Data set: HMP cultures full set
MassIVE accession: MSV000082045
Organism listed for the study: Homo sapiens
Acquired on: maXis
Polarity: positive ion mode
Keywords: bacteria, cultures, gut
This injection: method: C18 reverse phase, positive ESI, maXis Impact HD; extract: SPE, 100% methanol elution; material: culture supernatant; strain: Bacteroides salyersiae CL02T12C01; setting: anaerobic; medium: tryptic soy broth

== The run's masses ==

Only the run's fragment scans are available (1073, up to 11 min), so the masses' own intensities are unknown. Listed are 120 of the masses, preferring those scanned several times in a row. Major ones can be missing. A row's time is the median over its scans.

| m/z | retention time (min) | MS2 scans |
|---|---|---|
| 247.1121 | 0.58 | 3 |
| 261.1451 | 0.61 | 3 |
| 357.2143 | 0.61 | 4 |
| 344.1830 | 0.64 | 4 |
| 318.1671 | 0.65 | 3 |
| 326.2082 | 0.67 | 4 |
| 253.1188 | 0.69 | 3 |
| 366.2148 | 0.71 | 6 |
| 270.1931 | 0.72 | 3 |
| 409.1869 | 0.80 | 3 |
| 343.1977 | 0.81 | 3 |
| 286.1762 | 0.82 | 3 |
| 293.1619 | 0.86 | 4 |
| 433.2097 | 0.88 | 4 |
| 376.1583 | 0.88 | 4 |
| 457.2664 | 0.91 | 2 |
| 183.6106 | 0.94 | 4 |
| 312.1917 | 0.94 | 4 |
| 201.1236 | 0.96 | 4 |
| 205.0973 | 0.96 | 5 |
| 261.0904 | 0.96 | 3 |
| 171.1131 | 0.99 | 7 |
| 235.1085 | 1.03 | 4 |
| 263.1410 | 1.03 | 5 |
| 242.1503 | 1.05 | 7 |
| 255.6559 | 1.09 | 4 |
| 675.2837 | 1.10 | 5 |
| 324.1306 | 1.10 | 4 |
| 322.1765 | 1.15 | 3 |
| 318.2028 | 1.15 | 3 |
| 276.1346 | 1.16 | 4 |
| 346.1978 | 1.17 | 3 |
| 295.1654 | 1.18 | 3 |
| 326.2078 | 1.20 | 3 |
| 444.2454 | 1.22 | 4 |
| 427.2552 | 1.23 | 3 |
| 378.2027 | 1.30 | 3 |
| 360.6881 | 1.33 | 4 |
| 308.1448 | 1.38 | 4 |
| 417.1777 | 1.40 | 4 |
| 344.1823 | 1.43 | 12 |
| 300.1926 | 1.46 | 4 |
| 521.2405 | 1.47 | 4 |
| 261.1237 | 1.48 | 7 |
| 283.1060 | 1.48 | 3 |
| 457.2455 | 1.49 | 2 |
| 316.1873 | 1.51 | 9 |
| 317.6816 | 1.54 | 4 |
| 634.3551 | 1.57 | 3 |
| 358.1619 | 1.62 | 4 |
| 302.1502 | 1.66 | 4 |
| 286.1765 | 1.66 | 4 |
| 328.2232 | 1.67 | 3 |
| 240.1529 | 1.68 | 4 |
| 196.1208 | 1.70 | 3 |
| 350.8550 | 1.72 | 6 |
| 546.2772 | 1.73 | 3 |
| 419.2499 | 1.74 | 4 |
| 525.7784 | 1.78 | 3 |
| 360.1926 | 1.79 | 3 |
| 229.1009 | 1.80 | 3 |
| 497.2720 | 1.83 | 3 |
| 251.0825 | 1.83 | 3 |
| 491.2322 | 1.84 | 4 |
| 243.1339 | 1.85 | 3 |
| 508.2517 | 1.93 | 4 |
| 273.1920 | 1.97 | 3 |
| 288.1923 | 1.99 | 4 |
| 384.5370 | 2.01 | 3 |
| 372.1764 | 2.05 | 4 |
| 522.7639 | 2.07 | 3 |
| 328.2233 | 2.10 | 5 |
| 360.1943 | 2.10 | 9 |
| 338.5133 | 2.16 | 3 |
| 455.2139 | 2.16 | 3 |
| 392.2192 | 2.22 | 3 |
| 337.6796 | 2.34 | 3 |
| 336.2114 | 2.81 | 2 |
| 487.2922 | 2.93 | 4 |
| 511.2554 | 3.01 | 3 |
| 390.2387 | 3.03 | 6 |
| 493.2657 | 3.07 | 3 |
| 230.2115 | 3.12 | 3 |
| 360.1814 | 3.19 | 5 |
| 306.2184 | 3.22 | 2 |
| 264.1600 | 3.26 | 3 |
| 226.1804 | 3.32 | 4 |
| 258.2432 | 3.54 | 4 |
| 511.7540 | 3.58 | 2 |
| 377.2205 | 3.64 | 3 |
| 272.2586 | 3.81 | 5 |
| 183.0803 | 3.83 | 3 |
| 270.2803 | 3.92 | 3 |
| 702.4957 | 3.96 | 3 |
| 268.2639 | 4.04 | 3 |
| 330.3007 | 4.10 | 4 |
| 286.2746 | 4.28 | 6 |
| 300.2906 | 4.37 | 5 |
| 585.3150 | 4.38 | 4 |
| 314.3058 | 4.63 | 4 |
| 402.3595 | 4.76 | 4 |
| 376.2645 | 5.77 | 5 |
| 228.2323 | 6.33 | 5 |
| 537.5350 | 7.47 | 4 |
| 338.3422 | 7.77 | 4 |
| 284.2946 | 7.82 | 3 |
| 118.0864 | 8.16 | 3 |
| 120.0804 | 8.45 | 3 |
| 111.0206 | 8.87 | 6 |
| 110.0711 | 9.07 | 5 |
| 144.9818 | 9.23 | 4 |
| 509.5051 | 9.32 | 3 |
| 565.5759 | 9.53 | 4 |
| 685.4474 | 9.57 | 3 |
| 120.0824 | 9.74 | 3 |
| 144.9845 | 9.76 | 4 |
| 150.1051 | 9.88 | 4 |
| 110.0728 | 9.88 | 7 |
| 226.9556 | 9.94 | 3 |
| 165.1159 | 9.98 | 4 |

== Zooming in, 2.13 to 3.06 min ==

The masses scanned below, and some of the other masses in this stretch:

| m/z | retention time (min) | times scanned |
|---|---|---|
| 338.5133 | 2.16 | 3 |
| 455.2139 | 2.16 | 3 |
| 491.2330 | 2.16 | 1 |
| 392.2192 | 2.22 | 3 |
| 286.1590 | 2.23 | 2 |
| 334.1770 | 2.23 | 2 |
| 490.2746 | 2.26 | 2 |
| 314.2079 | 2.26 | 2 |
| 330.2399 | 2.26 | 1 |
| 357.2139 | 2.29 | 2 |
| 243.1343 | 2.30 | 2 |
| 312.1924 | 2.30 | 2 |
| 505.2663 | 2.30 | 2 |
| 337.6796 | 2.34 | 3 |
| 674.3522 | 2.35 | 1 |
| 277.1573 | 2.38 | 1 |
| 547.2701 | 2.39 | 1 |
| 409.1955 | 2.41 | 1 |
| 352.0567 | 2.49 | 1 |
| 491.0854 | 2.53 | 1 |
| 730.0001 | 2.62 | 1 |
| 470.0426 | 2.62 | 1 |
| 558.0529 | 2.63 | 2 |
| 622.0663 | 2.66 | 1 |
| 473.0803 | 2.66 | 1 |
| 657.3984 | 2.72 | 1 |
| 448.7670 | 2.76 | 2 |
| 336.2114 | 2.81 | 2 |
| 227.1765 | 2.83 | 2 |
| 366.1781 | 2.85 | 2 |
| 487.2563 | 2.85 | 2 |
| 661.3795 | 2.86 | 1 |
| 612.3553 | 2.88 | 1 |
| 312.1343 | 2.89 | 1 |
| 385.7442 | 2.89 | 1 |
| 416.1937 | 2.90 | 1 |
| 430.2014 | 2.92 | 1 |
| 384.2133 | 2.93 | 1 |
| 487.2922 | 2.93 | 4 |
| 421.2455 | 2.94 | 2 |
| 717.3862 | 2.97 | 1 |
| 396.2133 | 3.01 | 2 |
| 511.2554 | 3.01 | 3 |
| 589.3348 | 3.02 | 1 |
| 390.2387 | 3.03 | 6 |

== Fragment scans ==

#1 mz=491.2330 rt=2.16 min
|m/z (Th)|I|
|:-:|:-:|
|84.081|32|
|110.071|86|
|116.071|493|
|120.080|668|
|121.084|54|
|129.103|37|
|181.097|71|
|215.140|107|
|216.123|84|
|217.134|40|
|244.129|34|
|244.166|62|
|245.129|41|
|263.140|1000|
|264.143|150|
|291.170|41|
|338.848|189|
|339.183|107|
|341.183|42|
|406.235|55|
C24H35N4O5S+; most likely C24H34N4O5S as [M+H]+. No structure assigned. Confidence 0.95. Class: Polypeptides.
Candidates for C24H34N4O5S [M+H]+, with the chance of each: CSCCC(NC(=O)C1CCCN1)C(=O)NC(Cc1ccccc1)C(=O)N1CCCC1C(=O)O (in silico) (0.15); other (0.85)
Assigned peaks: 110.071 C5H8N3+; 116.071 C5H10NO2+; 120.080 C8H10N+; 181.097 C9H13N2O2+; 215.140 C10H19N2O3+; 216.123 C10H18NO4+; 217.134 C13H17N2O+; 244.166 C11H22N3O3+; 245.129 C14H17N2O2+; 263.140 C14H19N2O3+; 291.170 C16H23N2O3+; 406.235 C21H32N3O5+ (loss of C3H3NS)

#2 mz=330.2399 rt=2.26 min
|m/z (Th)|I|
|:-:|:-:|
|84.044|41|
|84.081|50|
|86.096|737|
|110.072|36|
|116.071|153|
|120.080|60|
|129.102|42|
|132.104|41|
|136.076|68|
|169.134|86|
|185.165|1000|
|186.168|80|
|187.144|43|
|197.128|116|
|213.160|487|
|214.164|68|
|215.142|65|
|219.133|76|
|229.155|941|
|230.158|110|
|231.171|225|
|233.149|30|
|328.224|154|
[M+H]+ of C16H31N3O4; a weak lead is Ile-Val-Val, CCC(C)C(N)C(=O)NC(C(=O)NC(C(=O)O)C(C)C)C(C)C or something close to it. Confidence 0.51.
Candidates for C16H31N3O4 [M+H]+, with the chance of each: Ile-Val-Val, CCC(C)C(N)C(=O)NC(C(=O)NC(C(=O)O)C(C)C)C(C)C (0.08); Leu-Val-Val, CC(C)CC(N)C(=O)NC(C(=O)NC(C(=O)O)C(C)C)C(C)C (0.06); other (0.86)
Assigned peaks: 84.044 C4H6NO+; 84.081 C5H10N+; 86.096 C5H12N+; 116.071 C5H10NO2+; 120.080 C8H10N+; 129.102 C6H13N2O+; 136.076 C8H10NO+; 169.134 C9H17N2O+; 185.165 C10H21N2O+; 187.144 C9H19N2O2+; 197.128 C10H17N2O2+; 213.160 C11H21N2O2+; 219.133 C9H19N2O4+; 229.155 C11H21N2O3+; 231.171 C11H23N2O3+ (loss of C5H9NO)

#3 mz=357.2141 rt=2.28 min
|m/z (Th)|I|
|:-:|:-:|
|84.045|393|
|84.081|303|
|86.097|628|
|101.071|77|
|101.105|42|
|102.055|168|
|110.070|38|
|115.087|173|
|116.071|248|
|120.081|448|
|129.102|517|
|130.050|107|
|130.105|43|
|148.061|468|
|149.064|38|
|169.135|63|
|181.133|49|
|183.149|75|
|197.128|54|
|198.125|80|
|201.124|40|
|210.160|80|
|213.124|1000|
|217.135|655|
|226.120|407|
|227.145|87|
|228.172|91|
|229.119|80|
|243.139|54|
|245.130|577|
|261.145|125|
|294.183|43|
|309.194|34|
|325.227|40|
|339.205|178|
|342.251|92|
C16H29N4O5+; most likely C16H28N4O5 as [M+H]+. No structure assigned. Confidence 0.94.
Assigned peaks: 84.045 C4H6NO+; 84.081 C5H10N+; 86.097 C5H12N+; 101.071 C4H9N2O+; 102.055 C4H8NO2+; 115.087 C5H11N2O+; 116.071 C5H10NO2+; 120.081 C8H10N+; 129.102 C6H13N2O+; 130.050 C5H8NO3+; 148.061 C5H10NO4+; 181.133 C10H17N2O+; 183.149 C10H19N2O+; 197.128 C10H17N2O2+; 210.160 C11H20N3O+; 213.124 C10H17N2O3+; 217.135 C13H17N2O+; 229.119 C10H17N2O4+; 245.130 C14H17N2O2+; 261.145 C11H21N2O5+ (loss of C5H8N2); 339.205 C16H27N4O4+ (loss of H2O)

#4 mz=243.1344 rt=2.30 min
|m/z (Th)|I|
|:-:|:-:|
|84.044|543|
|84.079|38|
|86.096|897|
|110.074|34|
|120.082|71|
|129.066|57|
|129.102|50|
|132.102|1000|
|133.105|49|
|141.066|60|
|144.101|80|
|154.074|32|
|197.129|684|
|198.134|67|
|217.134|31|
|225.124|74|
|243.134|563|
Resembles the [M+H]+ spectrum of Pyroglutamylvaline (CC(C)C(NC(=O)C1CCC(=O)N1)C(=O)O, m/z 229.1183); the precursor differs by +CH2. So [M+H]+ of C11H18N2O4. Suggests one more CH2 (methylated form or homolog). The scaffold is a hypothesis.
Assigned peaks: 84.044 C4H6NO+; 86.096 C5H12N+; 129.066 C5H9N2O2+; 132.102 C6H14NO2+; 197.129 C10H17N2O2+ (loss of CH2O2); 225.124 C11H17N2O3+ (loss of H2O); 243.134 C11H19N2O4+ (precursor)

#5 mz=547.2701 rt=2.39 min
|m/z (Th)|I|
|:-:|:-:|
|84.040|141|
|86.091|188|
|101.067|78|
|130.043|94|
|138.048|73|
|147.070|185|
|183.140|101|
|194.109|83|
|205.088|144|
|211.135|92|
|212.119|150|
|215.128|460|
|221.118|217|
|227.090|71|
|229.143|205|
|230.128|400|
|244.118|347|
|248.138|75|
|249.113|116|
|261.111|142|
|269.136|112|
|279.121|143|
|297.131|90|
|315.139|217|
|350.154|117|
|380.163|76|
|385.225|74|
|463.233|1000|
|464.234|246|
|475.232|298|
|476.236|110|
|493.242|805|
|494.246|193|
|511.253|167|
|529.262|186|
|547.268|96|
Formula candidates: C31H36FN4O4+, score 0.10.

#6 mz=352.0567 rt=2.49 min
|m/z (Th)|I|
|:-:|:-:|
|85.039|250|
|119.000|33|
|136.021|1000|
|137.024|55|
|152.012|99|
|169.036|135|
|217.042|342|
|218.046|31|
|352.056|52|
Ion formula probably C18H14N3OS2+. Confidence 0.71.
Assigned peaks: 85.039 C3H5N2O+; 136.021 C7H6NS+; 217.042 C11H9N2OS+; 352.056 C18H14N3OS2+ (precursor)

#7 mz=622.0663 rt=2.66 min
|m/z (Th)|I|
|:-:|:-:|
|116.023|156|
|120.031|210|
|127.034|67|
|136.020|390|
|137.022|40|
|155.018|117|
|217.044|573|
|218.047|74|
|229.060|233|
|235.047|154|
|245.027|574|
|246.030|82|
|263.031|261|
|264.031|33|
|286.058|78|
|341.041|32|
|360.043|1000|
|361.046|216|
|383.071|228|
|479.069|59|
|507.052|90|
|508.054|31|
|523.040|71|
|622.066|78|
Formula candidates: C17H26N3O18P2+, score 0.25.

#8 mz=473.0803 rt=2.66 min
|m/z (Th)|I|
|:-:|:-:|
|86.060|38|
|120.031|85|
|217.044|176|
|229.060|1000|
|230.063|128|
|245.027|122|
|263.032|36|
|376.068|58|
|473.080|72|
Formula candidates: C19H18N2NaO11+, score 0.10.

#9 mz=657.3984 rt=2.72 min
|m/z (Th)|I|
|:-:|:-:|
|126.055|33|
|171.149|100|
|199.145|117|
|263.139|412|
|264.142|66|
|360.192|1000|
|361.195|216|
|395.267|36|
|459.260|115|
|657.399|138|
Likely CC(C)C(N)C(=O)NC(C(=O)NC(C(=O)N1CCCC1C(=O)N1CCCC1C(=O)NC(Cc1ccccc1)C(=O)O)C(C)C)C(C)C or a close isomer (C34H52N6O7, [M+H]+). Confidence 0.72. Class: Polypeptides.
Assigned peaks: 171.149 C9H19N2O+; 199.145 C10H19N2O2+; 263.139 C14H19N2O3+; 459.260 C24H35N4O5+; 657.399 C34H53N6O7+ (precursor)

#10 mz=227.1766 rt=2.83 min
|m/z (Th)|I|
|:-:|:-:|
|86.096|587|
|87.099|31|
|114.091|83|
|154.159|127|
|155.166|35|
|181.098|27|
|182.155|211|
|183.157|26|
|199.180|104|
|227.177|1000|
C12H23N2O2+; most likely C12H22N2O2 as [M+H]+. No structure assigned. Confidence 0.96. Class: Carboxylic acids and derivatives.
Candidates for C12H22N2O2 [M+H]+, with the chance of each: Cyclo(L-leucyl-leucyl), CC(C)CC1NC(=O)C(CC(C)C)NC1=O (0.51); Cyclo-(Leu-Ile), CCC(C)C1N=C(O)C(CC(C)C)N=C1O (0.04); other (0.45)
Assigned peaks: 86.096 C5H12N+; 114.091 C6H12NO+; 154.159 C10H20N+ (loss of C2H3NO2); 199.180 C11H23N2O+ (loss of CO); 227.177 C12H23N2O2+ (precursor)

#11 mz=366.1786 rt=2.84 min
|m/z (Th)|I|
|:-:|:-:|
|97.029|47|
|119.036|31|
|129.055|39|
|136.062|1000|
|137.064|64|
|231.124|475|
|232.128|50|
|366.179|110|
C16H24N5O5+; most likely C16H23N5O5 as [M+H]+. No structure assigned. Confidence 0.99. Class: Purine nucleosides.
Assigned peaks: 97.029 C5H5O2+; 136.062 C5H6N5+; 366.179 C16H24N5O5+ (precursor)

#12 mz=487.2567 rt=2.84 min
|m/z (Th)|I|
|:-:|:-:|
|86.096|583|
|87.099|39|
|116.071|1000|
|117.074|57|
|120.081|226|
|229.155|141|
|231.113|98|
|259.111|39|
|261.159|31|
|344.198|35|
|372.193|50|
C25H35N4O6+; most likely C25H34N4O6 as [M+H]+. No structure assigned. Confidence 0.91. Class: Polypeptides.
Candidates for C25H34N4O6 [M+H]+, with the chance of each: CC(C)CC(NC(=O)C(Cc1ccccc1)NC(=O)C1CCC(=O)N1)C(=O)N1CCCC1C(=O)O (in silico) (0.09); CCC(C)C(NC(=O)C(Cc1ccccc1)NC(=O)C1CCC(=O)N1)C(=O)N1CCCC1C(=O)O (in silico) (0.05); other (0.86)
Assigned peaks: 86.096 C5H12N+; 116.071 C5H10NO2+; 120.081 C8H10N+; 229.155 C11H21N2O3+; 231.113 C13H15N2O2+

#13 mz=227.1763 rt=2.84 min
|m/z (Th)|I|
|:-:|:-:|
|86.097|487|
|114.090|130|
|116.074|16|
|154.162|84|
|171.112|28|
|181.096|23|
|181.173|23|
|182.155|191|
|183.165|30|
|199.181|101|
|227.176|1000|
C12H23N2O2+; most likely C12H22N2O2 as [M+H]+. No structure assigned. Confidence 0.96. Class: Carboxylic acids and derivatives.
Candidates for C12H22N2O2 [M+H]+, with the chance of each: Cyclo(L-leucyl-leucyl), CC(C)CC1NC(=O)C(CC(C)C)NC1=O (0.51); Cyclo-(Leu-Ile), CCC(C)C1N=C(O)C(CC(C)C)N=C1O (0.04); other (0.45)
Assigned peaks: 86.097 C5H12N+; 114.090 C6H12NO+; 171.112 C8H15N2O2+ (loss of C4H8); 182.155 C11H20NO+ (loss of CH3NO); 199.181 C11H23N2O+ (loss of CO); 227.176 C12H23N2O2+ (precursor)

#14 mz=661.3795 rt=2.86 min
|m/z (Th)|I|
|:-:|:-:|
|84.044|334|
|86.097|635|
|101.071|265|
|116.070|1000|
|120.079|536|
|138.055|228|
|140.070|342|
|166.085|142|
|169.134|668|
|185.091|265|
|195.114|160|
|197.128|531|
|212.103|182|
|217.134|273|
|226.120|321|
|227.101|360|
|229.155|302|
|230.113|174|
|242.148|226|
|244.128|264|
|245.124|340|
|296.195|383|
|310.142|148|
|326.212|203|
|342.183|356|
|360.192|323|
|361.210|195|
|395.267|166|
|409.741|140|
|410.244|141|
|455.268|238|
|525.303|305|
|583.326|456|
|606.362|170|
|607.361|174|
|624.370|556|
Low-mass fragments fit 169.134 C9H17N2O+, 116.070 C5H10NO2+, 101.071 C4H9N2O+, 86.097 C5H12N+, 84.044 C4H6NO+. Often a marker: 86.097 (leucine or isoleucine immonium), 84.044 (glutamate or glutamine fragment); isomers are possible.

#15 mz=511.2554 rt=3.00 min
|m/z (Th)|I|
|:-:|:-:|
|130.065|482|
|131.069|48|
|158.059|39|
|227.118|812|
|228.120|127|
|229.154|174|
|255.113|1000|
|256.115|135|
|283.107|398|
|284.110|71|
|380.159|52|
C27H35N4O6+; most likely C27H34N4O6 as [M+H]+. No structure assigned. Confidence 0.96.
Assigned peaks: 130.065 C9H8N+; 227.118 C14H15N2O+; 229.154 C11H21N2O3+; 255.113 C15H15N2O2+; 283.107 C16H15N2O3+; 380.159 C21H22N3O4+

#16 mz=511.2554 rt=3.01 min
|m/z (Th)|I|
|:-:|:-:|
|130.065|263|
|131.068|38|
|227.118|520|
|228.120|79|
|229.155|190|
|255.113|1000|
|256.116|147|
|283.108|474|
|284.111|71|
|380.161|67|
C27H35N4O6+; most likely C27H34N4O6 as [M+H]+. No structure assigned. Confidence 0.96.
Assigned peaks: 130.065 C9H8N+; 227.118 C14H15N2O+; 229.155 C11H21N2O3+; 255.113 C15H15N2O2+; 283.108 C16H15N2O3+; 380.161 C21H22N3O4+

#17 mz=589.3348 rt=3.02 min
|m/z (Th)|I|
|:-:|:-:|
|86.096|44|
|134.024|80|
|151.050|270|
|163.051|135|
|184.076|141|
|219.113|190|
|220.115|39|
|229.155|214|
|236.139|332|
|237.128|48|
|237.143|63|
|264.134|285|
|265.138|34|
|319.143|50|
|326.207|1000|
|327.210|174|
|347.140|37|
C29H45N6O7+; most likely C29H44N6O7 as [M+H]+. No structure assigned. Confidence 0.94.
Assigned peaks: 86.096 C5H12N+; 134.024 C7H4NO2+; 151.050 C7H7N2O2+; 163.051 C8H7N2O2+; 184.076 C12H10NO+; 219.113 C12H15N2O2+; 229.155 C11H21N2O3+; 236.139 C12H18N3O2+; 237.128 C17H17O+; 264.134 C13H18N3O3+; 319.143 C20H19N2O2+; 326.207 C16H28N3O4+

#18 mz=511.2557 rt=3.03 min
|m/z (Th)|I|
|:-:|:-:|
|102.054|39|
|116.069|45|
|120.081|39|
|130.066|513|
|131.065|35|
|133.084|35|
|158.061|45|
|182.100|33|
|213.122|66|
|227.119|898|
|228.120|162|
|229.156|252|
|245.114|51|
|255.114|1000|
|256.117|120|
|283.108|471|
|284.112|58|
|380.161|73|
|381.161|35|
C27H35N4O6+; most likely C27H34N4O6 as [M+H]+. No structure assigned. Confidence 0.94.
Assigned peaks: 130.066 C9H8N+; 213.122 C10H17N2O3+; 227.119 C14H15N2O+; 229.156 C11H21N2O3+; 245.114 C10H17N2O5+; 255.114 C15H15N2O2+; 283.108 C16H15N2O3+; 380.161 C21H22N3O4+

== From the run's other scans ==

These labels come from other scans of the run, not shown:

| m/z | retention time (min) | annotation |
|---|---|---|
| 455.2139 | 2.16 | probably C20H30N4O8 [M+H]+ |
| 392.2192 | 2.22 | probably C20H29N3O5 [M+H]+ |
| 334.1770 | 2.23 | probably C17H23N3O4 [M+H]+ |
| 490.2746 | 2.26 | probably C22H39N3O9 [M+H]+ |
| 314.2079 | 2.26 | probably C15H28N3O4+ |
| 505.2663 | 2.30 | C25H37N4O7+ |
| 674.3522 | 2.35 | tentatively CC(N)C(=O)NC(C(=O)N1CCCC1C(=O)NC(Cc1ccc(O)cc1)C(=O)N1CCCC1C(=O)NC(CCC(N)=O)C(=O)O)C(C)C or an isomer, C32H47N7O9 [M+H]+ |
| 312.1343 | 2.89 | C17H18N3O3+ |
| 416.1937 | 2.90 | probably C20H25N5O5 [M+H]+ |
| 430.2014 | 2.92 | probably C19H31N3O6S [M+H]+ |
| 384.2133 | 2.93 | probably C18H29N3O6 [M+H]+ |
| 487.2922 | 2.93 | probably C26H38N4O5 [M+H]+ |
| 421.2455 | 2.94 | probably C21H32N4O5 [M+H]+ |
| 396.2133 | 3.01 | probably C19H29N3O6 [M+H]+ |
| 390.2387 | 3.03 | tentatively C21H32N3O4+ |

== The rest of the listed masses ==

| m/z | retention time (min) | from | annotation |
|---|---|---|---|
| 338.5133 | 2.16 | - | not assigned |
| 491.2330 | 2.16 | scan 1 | probably C24H34N4O5S [M+H]+ |
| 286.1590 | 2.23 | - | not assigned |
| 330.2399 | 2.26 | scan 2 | tentatively Ile-Val-Val or an isomer, C16H31N3O4 [M+H]+ |
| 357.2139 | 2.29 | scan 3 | probably C16H28N4O5 [M+H]+ |
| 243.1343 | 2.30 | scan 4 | probably C11H18N2O4 [M+H]+ |
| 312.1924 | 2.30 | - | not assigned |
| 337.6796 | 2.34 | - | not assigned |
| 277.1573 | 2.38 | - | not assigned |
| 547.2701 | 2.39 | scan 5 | not assigned |
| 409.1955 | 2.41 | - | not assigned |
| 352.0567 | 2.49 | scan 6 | tentatively C18H14N3OS2+ |
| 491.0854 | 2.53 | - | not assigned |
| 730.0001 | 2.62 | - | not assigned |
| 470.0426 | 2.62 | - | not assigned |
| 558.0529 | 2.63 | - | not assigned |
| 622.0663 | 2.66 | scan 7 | not assigned |
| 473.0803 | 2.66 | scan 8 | not assigned |
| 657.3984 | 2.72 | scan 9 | likely CC(C)C(N)C(=O)NC(C(=O)NC(C(=O)N1CCCC1C(=O)N1CCCC1C(=O)NC(Cc1ccccc1)C(=O)O)C(C)C)C(C)C or an isomer, C34H52N6O7 [M+H]+ |
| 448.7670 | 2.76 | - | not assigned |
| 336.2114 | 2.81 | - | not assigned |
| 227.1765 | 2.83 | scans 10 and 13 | probably C12H22N2O2 [M+H]+ |
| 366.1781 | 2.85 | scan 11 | probably C16H23N5O5 [M+H]+ |
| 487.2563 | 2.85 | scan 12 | probably C25H34N4O6 [M+H]+ |
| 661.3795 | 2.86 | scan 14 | not assigned |
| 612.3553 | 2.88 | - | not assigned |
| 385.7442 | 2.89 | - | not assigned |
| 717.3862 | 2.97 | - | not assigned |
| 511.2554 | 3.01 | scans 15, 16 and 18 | probably C27H34N4O6 [M+H]+ |
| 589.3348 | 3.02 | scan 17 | probably C29H44N6O7 [M+H]+ |